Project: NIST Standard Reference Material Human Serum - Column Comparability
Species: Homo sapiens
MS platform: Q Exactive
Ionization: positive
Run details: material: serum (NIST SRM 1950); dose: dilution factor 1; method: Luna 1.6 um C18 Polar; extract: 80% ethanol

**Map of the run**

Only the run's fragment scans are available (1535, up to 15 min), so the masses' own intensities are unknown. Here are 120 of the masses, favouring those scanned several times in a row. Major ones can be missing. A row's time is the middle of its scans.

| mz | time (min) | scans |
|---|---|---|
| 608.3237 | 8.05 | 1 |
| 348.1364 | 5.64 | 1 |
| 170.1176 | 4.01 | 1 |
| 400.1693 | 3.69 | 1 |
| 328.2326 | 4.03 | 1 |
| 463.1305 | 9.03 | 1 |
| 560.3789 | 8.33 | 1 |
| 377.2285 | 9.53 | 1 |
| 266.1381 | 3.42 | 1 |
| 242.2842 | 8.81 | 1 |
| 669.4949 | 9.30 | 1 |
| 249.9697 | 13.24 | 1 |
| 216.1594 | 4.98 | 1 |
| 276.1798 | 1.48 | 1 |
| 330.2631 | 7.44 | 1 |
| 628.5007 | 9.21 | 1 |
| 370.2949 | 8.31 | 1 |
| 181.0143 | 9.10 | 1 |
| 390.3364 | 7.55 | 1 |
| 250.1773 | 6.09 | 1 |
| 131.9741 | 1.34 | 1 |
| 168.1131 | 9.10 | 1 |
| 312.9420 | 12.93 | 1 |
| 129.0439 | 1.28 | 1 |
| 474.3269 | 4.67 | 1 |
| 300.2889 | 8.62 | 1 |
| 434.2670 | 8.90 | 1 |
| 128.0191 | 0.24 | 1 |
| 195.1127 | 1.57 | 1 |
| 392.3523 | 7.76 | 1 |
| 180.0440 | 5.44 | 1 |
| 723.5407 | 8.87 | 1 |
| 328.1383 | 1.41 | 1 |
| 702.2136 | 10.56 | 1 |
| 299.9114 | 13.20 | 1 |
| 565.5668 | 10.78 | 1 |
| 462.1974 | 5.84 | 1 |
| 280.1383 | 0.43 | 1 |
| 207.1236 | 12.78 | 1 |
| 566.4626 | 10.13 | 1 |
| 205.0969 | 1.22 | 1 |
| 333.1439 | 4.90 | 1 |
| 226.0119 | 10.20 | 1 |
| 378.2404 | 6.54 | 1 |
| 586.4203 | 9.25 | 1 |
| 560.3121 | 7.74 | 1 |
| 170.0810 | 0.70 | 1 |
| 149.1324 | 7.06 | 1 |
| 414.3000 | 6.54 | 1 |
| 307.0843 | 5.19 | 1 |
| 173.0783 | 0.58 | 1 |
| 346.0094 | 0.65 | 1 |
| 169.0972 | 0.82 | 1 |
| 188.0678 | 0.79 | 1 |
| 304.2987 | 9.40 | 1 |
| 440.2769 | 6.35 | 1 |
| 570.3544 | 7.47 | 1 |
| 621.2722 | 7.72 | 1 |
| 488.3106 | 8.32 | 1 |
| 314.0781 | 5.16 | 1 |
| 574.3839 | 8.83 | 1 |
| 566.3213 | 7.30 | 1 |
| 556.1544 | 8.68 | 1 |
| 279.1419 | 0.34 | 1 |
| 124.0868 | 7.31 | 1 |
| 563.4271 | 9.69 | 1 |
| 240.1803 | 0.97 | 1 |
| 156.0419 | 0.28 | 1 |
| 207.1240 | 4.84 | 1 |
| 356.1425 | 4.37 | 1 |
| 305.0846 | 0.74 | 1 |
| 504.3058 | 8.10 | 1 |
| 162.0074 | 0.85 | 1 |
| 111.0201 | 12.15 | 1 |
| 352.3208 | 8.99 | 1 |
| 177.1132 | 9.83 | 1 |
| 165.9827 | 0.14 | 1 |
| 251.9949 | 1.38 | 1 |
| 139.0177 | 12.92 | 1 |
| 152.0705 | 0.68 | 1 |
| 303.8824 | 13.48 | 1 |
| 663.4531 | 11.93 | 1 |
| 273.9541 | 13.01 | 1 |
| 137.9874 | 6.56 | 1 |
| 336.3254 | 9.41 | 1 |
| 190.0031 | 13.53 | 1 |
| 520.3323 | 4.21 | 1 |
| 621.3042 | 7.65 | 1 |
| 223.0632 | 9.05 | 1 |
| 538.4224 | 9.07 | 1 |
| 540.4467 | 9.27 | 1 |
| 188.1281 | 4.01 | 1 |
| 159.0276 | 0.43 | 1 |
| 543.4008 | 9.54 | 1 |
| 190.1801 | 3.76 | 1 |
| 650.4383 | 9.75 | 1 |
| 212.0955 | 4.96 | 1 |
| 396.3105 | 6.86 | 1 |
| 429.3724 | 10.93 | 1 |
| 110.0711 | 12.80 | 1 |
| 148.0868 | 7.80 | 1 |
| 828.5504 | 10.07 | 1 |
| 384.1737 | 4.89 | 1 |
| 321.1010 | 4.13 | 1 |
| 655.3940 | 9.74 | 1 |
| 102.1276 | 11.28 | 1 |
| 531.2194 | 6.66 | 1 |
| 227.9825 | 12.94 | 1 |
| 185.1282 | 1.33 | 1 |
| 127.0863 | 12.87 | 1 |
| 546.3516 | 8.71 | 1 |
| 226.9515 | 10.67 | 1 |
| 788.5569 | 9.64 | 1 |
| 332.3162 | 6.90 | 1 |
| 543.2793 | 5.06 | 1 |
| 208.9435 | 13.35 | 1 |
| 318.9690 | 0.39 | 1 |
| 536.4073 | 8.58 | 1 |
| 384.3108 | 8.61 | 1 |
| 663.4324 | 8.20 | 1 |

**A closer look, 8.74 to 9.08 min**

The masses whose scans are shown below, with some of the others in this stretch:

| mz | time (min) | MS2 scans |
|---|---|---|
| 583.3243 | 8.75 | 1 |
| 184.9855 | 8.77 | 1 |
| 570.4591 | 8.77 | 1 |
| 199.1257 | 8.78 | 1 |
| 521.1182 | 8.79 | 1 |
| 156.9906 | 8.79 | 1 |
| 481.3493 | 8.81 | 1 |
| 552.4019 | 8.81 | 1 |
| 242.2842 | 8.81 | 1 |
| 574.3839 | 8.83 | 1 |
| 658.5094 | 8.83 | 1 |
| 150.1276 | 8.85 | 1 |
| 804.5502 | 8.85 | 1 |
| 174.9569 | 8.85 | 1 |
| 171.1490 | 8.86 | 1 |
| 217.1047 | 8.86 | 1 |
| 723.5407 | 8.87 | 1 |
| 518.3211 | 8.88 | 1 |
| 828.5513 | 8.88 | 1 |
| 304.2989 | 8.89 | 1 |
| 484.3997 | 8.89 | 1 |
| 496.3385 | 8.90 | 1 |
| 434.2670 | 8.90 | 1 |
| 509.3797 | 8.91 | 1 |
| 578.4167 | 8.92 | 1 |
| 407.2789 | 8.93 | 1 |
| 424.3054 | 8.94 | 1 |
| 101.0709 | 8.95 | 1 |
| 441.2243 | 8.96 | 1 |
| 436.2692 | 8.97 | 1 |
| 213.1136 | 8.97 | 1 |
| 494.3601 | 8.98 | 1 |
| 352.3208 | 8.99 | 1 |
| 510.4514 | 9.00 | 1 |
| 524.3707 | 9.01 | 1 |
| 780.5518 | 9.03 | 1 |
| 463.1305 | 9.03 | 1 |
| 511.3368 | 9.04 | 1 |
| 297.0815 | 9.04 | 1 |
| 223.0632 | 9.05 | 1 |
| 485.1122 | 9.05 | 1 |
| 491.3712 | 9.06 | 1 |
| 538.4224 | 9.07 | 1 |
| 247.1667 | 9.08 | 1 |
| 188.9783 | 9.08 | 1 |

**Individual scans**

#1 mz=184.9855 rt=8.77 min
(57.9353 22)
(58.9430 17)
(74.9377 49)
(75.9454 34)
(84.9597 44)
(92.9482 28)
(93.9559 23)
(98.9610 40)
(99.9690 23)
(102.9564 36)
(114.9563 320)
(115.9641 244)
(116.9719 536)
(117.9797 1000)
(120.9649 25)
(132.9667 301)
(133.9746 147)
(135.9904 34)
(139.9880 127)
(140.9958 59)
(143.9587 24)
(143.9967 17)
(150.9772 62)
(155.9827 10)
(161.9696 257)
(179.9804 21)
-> Likely inorganic or metal-containing ion. Confidence 0.80.

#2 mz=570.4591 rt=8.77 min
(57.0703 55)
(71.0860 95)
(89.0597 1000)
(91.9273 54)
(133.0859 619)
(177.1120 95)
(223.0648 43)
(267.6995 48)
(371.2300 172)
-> C29H64NO9+; most likely C29H60O9 as [M+NH4]+. No structure assigned. Confidence 0.94.
Candidates for C29H60O9 [M+NH4]+, with the chance of each: CCCCCCCCCCCC(C)OCCOCCOCCOCCOCCOCCOCCOCCO 26%; CCCCCCCCCCCCCOCCOCCOCCOCCOCCOCCOCCOCCO 14%; CCCCCCCCCCC(CC)OCCOCCOCCOCCOCCOCCOCCOCCO (in silico) 4%; CCCCCCC(CCCCCC)OCCOCCOCCOCCOCCOCCOCCOCCO (in silico) 3%; not listed 53%
Peaks: 177.1120 = C8H17O4+; 133.0859 = C6H13O3+; 89.0597 = C4H9O2+; 71.0860 = C5H11+; 57.0703 = C4H9+

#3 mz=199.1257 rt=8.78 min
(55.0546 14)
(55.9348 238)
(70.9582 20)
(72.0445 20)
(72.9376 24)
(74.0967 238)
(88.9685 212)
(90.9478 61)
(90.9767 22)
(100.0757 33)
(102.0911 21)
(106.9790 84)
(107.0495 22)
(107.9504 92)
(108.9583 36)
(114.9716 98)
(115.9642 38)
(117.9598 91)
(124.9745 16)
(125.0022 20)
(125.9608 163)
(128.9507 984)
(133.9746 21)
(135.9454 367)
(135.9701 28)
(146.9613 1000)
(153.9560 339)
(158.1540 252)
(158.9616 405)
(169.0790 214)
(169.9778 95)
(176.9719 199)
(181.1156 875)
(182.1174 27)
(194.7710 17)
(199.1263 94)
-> Neutral losses: H2O to 181.1156. By mass alone: 74.0967 C4H12N+. No formula scored well. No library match.

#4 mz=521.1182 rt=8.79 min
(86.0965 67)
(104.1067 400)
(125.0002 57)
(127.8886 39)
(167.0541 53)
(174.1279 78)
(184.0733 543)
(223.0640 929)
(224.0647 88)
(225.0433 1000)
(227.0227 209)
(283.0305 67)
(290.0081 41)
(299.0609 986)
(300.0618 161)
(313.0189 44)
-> Likely siloxane background ion. Confidence 0.95.

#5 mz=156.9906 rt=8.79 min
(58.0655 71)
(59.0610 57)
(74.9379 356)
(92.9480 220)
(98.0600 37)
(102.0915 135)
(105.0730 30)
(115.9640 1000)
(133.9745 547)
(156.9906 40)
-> Likely inorganic or metal-containing ion. Confidence 0.80.

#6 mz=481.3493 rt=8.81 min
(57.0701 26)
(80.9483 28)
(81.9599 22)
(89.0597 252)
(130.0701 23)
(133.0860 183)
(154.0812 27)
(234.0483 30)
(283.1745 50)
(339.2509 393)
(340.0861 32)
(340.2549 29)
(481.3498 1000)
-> By mass alone: 133.0860 C6H13O3+, 89.0597 C4H9O2+, 57.0701 C4H9+. Often a marker: 133.0860 (polyethylene glycol unit), 89.0597 (polyethylene glycol unit); isomers are possible. Candidate ion formulas, none certain: C26H50NaO6+, score 0.12. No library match.

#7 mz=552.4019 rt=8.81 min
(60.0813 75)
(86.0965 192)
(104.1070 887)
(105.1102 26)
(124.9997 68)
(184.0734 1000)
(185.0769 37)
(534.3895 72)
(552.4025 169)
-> lysophosphatidylcholine; LPC 20:0; C28H58NO7P; [M+H]+.
Peaks: 552.4025 = precursor; 184.0734 = C5H15NO4P+; 124.9997 = C2H6O4P+; 104.1070 = C5H14NO+; 86.0965 = C5H12N+; 60.0813 = C3H10N+

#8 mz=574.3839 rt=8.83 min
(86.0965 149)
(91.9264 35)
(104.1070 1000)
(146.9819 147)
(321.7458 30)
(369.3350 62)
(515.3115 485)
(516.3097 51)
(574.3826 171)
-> Appears at about the same time as scan 7, and together they fit one molecule, C28H58NO7P, as [M+H]+ there and [M+Na]+ here. That would make the ion C28H58NNaO7P+.
Peaks: 574.3826 = precursor; 515.3115 = C25H49NaO7P+ loss of C3H9N; 369.3350 = C23H45O3+; 146.9819 = C2H5NaO4P+; 104.1070 = C5H14NO+; 86.0965 = C5H12N+

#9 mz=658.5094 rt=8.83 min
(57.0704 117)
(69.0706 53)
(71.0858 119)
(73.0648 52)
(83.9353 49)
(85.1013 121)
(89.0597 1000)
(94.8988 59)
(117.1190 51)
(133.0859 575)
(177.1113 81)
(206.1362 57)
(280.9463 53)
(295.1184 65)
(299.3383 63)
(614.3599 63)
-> Tentatively C13-Alcohol-10-ethoxylate, CCCCCCCCCCCCCOCCOCCOCCOCCOCCOCCOCCOCCOCCOCCO or a related isomer (C33H68O11, [M+NH4]+). Confidence 0.52. Class: Organooxygen compounds.
Candidates for C33H68O11 [M+NH4]+, with the chance of each: C13-Alcohol-10-ethoxylate, CCCCCCCCCCCCCOCCOCCOCCOCCOCCOCCOCCOCCOCCOCCO 38%; CC(C)CCCCCCCCCCOCCOCCOCCOCCOCCOCCOCCOCCOCCOCCO 4%; not listed 58%
Peaks: 177.1113 = C8H17O4+; 133.0859 = C6H13O3+; 89.0597 = C4H9O2+; 85.1013 = C6H13+; 73.0648 = C4H9O+; 71.0858 = C5H11+; 69.0706 = C5H9+; 57.0704 = C4H9+

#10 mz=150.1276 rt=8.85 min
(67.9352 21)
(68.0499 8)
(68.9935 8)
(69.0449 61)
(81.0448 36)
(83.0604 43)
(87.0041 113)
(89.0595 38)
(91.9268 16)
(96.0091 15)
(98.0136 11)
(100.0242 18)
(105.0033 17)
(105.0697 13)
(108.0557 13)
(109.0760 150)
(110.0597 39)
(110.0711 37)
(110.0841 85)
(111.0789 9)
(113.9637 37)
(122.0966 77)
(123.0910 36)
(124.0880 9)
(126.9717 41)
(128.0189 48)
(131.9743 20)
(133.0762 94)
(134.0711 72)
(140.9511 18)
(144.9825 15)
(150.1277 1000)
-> Composition C10H16N+; not identified further. This scan alone may not settle the call.

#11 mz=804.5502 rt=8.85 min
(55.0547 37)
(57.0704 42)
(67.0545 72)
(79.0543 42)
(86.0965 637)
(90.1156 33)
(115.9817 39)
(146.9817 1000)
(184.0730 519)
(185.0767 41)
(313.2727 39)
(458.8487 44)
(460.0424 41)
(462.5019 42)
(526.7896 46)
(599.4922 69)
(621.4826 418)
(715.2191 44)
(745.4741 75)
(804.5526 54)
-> C44H80NNaO8P+; most likely C44H80NO8P as [M+Na]+. No structure assigned. Confidence 0.73.
Peaks: 804.5526 = precursor; 462.5019 = C32H64N+; 146.9817 = C2H5NaO4P+; 86.0965 = C5H12N+; 79.0543 = C6H7+; 67.0545 = C5H7+; 57.0704 = C4H9+

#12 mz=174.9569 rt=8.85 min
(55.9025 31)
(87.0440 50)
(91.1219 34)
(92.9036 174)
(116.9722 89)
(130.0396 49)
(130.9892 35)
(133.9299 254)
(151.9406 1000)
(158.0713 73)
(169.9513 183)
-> Likely inorganic or metal-containing ion. Confidence 0.80.

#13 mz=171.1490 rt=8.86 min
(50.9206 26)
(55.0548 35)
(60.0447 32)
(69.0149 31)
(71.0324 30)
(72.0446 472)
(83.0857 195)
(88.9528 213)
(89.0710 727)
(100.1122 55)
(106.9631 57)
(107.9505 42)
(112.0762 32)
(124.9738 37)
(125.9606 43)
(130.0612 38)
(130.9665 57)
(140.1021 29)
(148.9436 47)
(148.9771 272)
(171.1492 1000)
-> C9H19N2O+; most likely C9H18N2O as [M+H]+. No structure assigned. Confidence 0.87.
Candidates for C9H18N2O [M+H]+, with the chance of each: 3-Cyclohexyl-1,1-dimethylurea, CN(C)C(=O)NC1CCCCC1 32%; 1-Cyclohexyl-3-ethylurea, CCNC(=O)NC1CCCCC1 4%; not listed 64%
Peaks: 171.1492 = precursor; 112.0762 = C6H10NO+ loss of C3H9N; 100.1122 = C6H14N+ loss of C3H5NO; 89.0710 = C3H9N2O+ loss of C6H10; 83.0857 = C6H11+ loss of C3H8N2O; 72.0446 = C3H6NO+ loss of C6H13N; 60.0447 = C2H6NO+ loss of C7H13N; 55.0548 = C4H7+ loss of C5H12N2O

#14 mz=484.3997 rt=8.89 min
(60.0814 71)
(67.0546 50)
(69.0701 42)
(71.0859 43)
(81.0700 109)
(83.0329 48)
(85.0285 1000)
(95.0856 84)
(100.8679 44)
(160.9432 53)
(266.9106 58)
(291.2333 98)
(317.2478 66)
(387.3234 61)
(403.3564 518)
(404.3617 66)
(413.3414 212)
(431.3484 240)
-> acylcarnitine; CAR 21:1;O; C28H53NO5; [M+H]+. The places of the oxygens and of any double bond are not determined.
Peaks: 413.3414 = C28H45O2+; 403.3564 = C27H47O2+; 95.0856 = C7H11+; 85.0285 = C4H5O2+; 81.0700 = C6H9+; 71.0859 = C5H11+; 69.0701 = C5H9+; 67.0546 = C5H7+; 60.0814 = C3H10N+

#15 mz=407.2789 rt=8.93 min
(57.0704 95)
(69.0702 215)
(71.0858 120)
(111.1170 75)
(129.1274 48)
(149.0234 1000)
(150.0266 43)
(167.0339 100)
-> C24H39O5+; most likely C24H38O5 as [M+H]+. No structure assigned. Confidence 0.97.
Peaks: 167.0339 = C8H7O4+; 149.0234 = C8H5O3+; 129.1274 = C8H17O+; 111.1170 = C8H15+; 71.0858 = C5H11+; 69.0702 = C5H9+; 57.0704 = C4H9+

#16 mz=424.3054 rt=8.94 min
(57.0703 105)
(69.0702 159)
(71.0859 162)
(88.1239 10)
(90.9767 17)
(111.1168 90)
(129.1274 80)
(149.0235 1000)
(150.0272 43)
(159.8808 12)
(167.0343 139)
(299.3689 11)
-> Comes out with scan 15, and together they fit one molecule, C24H38O5, as [M+H]+ there and [M+NH4]+ here. The ion is then C24H42NO5+.
Peaks: 167.0343 = C8H7O4+; 149.0235 = C8H5O3+; 129.1274 = C8H17O+; 111.1168 = C8H15+; 71.0859 = C5H11+; 69.0702 = C5H9+; 57.0703 = C4H9+

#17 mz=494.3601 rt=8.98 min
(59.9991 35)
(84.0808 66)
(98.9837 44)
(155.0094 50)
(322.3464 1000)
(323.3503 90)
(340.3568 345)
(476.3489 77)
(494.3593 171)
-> Lipid LPE O-20:1 (C25H52NO6P, [M+H]+), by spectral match.
Peaks: 494.3593 = precursor; 340.3568 = C22H46NO+ loss of C3H7O5P; 322.3464 = C22H44N+ loss of C3H9O6P; 155.0094 = C3H8O5P+; 84.0808 = C5H10N+

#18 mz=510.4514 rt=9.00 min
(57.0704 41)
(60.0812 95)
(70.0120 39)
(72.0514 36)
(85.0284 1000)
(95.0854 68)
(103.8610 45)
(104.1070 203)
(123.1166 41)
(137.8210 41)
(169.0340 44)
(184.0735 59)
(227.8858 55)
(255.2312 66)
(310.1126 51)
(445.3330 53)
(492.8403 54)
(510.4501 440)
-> Tentative composition C31H60NO4+. Confidence 0.88. Class: Fatty Acyls. This scan alone may not settle the call.
Peaks: 510.4501 = precursor; 255.2312 = C16H31O2+; 123.1166 = C9H15+; 104.1070 = C5H14NO+; 95.0854 = C7H11+; 85.0284 = C4H5O2+; 60.0812 = C3H10N+; 57.0704 = C4H9+

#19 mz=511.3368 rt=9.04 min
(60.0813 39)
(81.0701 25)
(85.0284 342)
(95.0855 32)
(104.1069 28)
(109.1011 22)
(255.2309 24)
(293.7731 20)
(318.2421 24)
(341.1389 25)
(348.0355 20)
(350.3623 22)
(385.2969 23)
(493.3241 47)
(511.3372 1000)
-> Tentative composition C27H47N2O7+. Confidence 0.76.
Peaks: 511.3372 = precursor; 318.2421 = C20H32NO2+ loss of C7H15NO5; 255.2309 = C16H31O2+; 109.1011 = C8H13+; 104.1069 = C5H14NO+; 95.0855 = C7H11+; 85.0284 = C4H5O2+; 81.0701 = C6H9+; 60.0813 = C3H10N+

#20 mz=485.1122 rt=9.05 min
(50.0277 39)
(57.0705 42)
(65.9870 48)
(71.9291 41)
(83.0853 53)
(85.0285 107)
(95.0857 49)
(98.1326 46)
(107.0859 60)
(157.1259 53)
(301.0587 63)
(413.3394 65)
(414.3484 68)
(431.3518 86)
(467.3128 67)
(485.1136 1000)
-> Tentative composition C23H21F3N2NaO3S+. This ion alone may not settle the call. Confidence 0.88.
Peaks: 485.1136 = precursor; 95.0857 = C7H11+; 85.0285 = C4H5O2+; 83.0853 = C6H11+; 57.0705 = C4H9+

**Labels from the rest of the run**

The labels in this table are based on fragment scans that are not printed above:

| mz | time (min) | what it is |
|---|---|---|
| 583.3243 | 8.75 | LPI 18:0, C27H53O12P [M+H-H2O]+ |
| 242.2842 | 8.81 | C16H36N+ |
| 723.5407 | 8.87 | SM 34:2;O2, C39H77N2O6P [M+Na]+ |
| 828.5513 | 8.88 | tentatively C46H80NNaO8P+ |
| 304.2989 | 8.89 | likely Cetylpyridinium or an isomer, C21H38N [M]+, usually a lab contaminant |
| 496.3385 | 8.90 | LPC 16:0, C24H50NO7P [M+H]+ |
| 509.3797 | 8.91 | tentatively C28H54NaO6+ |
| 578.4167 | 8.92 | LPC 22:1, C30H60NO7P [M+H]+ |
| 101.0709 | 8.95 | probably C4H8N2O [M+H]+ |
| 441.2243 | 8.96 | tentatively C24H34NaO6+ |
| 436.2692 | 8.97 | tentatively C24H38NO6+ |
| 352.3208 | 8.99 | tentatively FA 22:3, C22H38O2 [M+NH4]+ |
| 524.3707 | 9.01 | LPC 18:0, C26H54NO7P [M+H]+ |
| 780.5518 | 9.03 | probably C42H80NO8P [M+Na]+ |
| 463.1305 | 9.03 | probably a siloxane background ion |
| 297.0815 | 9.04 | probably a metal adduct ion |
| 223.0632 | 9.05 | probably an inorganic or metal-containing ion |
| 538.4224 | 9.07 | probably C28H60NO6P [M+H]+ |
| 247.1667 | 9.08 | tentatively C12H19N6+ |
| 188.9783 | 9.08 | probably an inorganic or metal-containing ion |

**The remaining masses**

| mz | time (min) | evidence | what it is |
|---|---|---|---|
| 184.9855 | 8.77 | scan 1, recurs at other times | probably an inorganic or metal-containing ion (perhaps background, or a peak's tail) |
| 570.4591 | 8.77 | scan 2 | probably C29H60O9 [M+NH4]+ |
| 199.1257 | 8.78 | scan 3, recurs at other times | not assigned (perhaps background, or a peak's tail) |
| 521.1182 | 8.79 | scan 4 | probably a siloxane background ion |
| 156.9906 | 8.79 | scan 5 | probably an inorganic or metal-containing ion |
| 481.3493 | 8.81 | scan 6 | not assigned |
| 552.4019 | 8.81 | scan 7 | LPC 20:0, C28H58NO7P [M+H]+ |
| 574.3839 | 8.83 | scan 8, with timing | probably [M+Na]+ of the molecule that gives 552.4019 (LPC 20:0) |
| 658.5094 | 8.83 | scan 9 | tentatively C13-Alcohol-10-ethoxylate or an isomer, C33H68O11 [M+NH4]+, usually a lab contaminant |
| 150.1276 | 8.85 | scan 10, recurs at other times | probably C10H16N+ (perhaps background, or a peak's tail) |
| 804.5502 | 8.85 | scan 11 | probably C44H80NO8P [M+Na]+ |
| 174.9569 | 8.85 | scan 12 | probably an inorganic or metal-containing ion |
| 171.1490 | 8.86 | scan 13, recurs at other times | probably C9H18N2O [M+H]+ (perhaps background, or a peak's tail) |
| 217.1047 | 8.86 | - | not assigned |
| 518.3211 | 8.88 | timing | probably [M+Na]+ of the molecule that gives 496.3385 (LPC 16:0) |
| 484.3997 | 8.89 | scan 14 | CAR 21:1;O, C28H53NO5 [M+H]+ |
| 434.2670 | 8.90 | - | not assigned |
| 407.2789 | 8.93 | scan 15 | probably C24H38O5 [M+H]+ |
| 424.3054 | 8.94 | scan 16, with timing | probably [M+NH4]+ of the molecule that gives 407.2789 (C24H38O5) |
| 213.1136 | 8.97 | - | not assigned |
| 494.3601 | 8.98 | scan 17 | putatively LPE O-20:1, C25H52NO6P [M+H]+ |
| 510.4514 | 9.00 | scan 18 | tentatively C31H60NO4+ |
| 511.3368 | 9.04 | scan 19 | tentatively C27H47N2O7+ |
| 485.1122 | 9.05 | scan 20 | tentatively C23H21F3N2NaO3S+ |
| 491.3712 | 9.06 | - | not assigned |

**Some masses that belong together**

- At 8.81 min, 2 masses probably come from one molecule, LPC 20:0 (C28H58NO7P): 552.4019 [M+H]+ and 574.3839 [M+Na]+.
- At 8.90 min, 2 masses probably come from one molecule, LPC 16:0 (C24H50NO7P): 496.3385 [M+H]+ and 518.3211 [M+Na]+.
- At 8.93 min, 2 masses probably come from one molecule, C24H38O5: 407.2789 [M+H]+ and 424.3054 [M+NH4]+.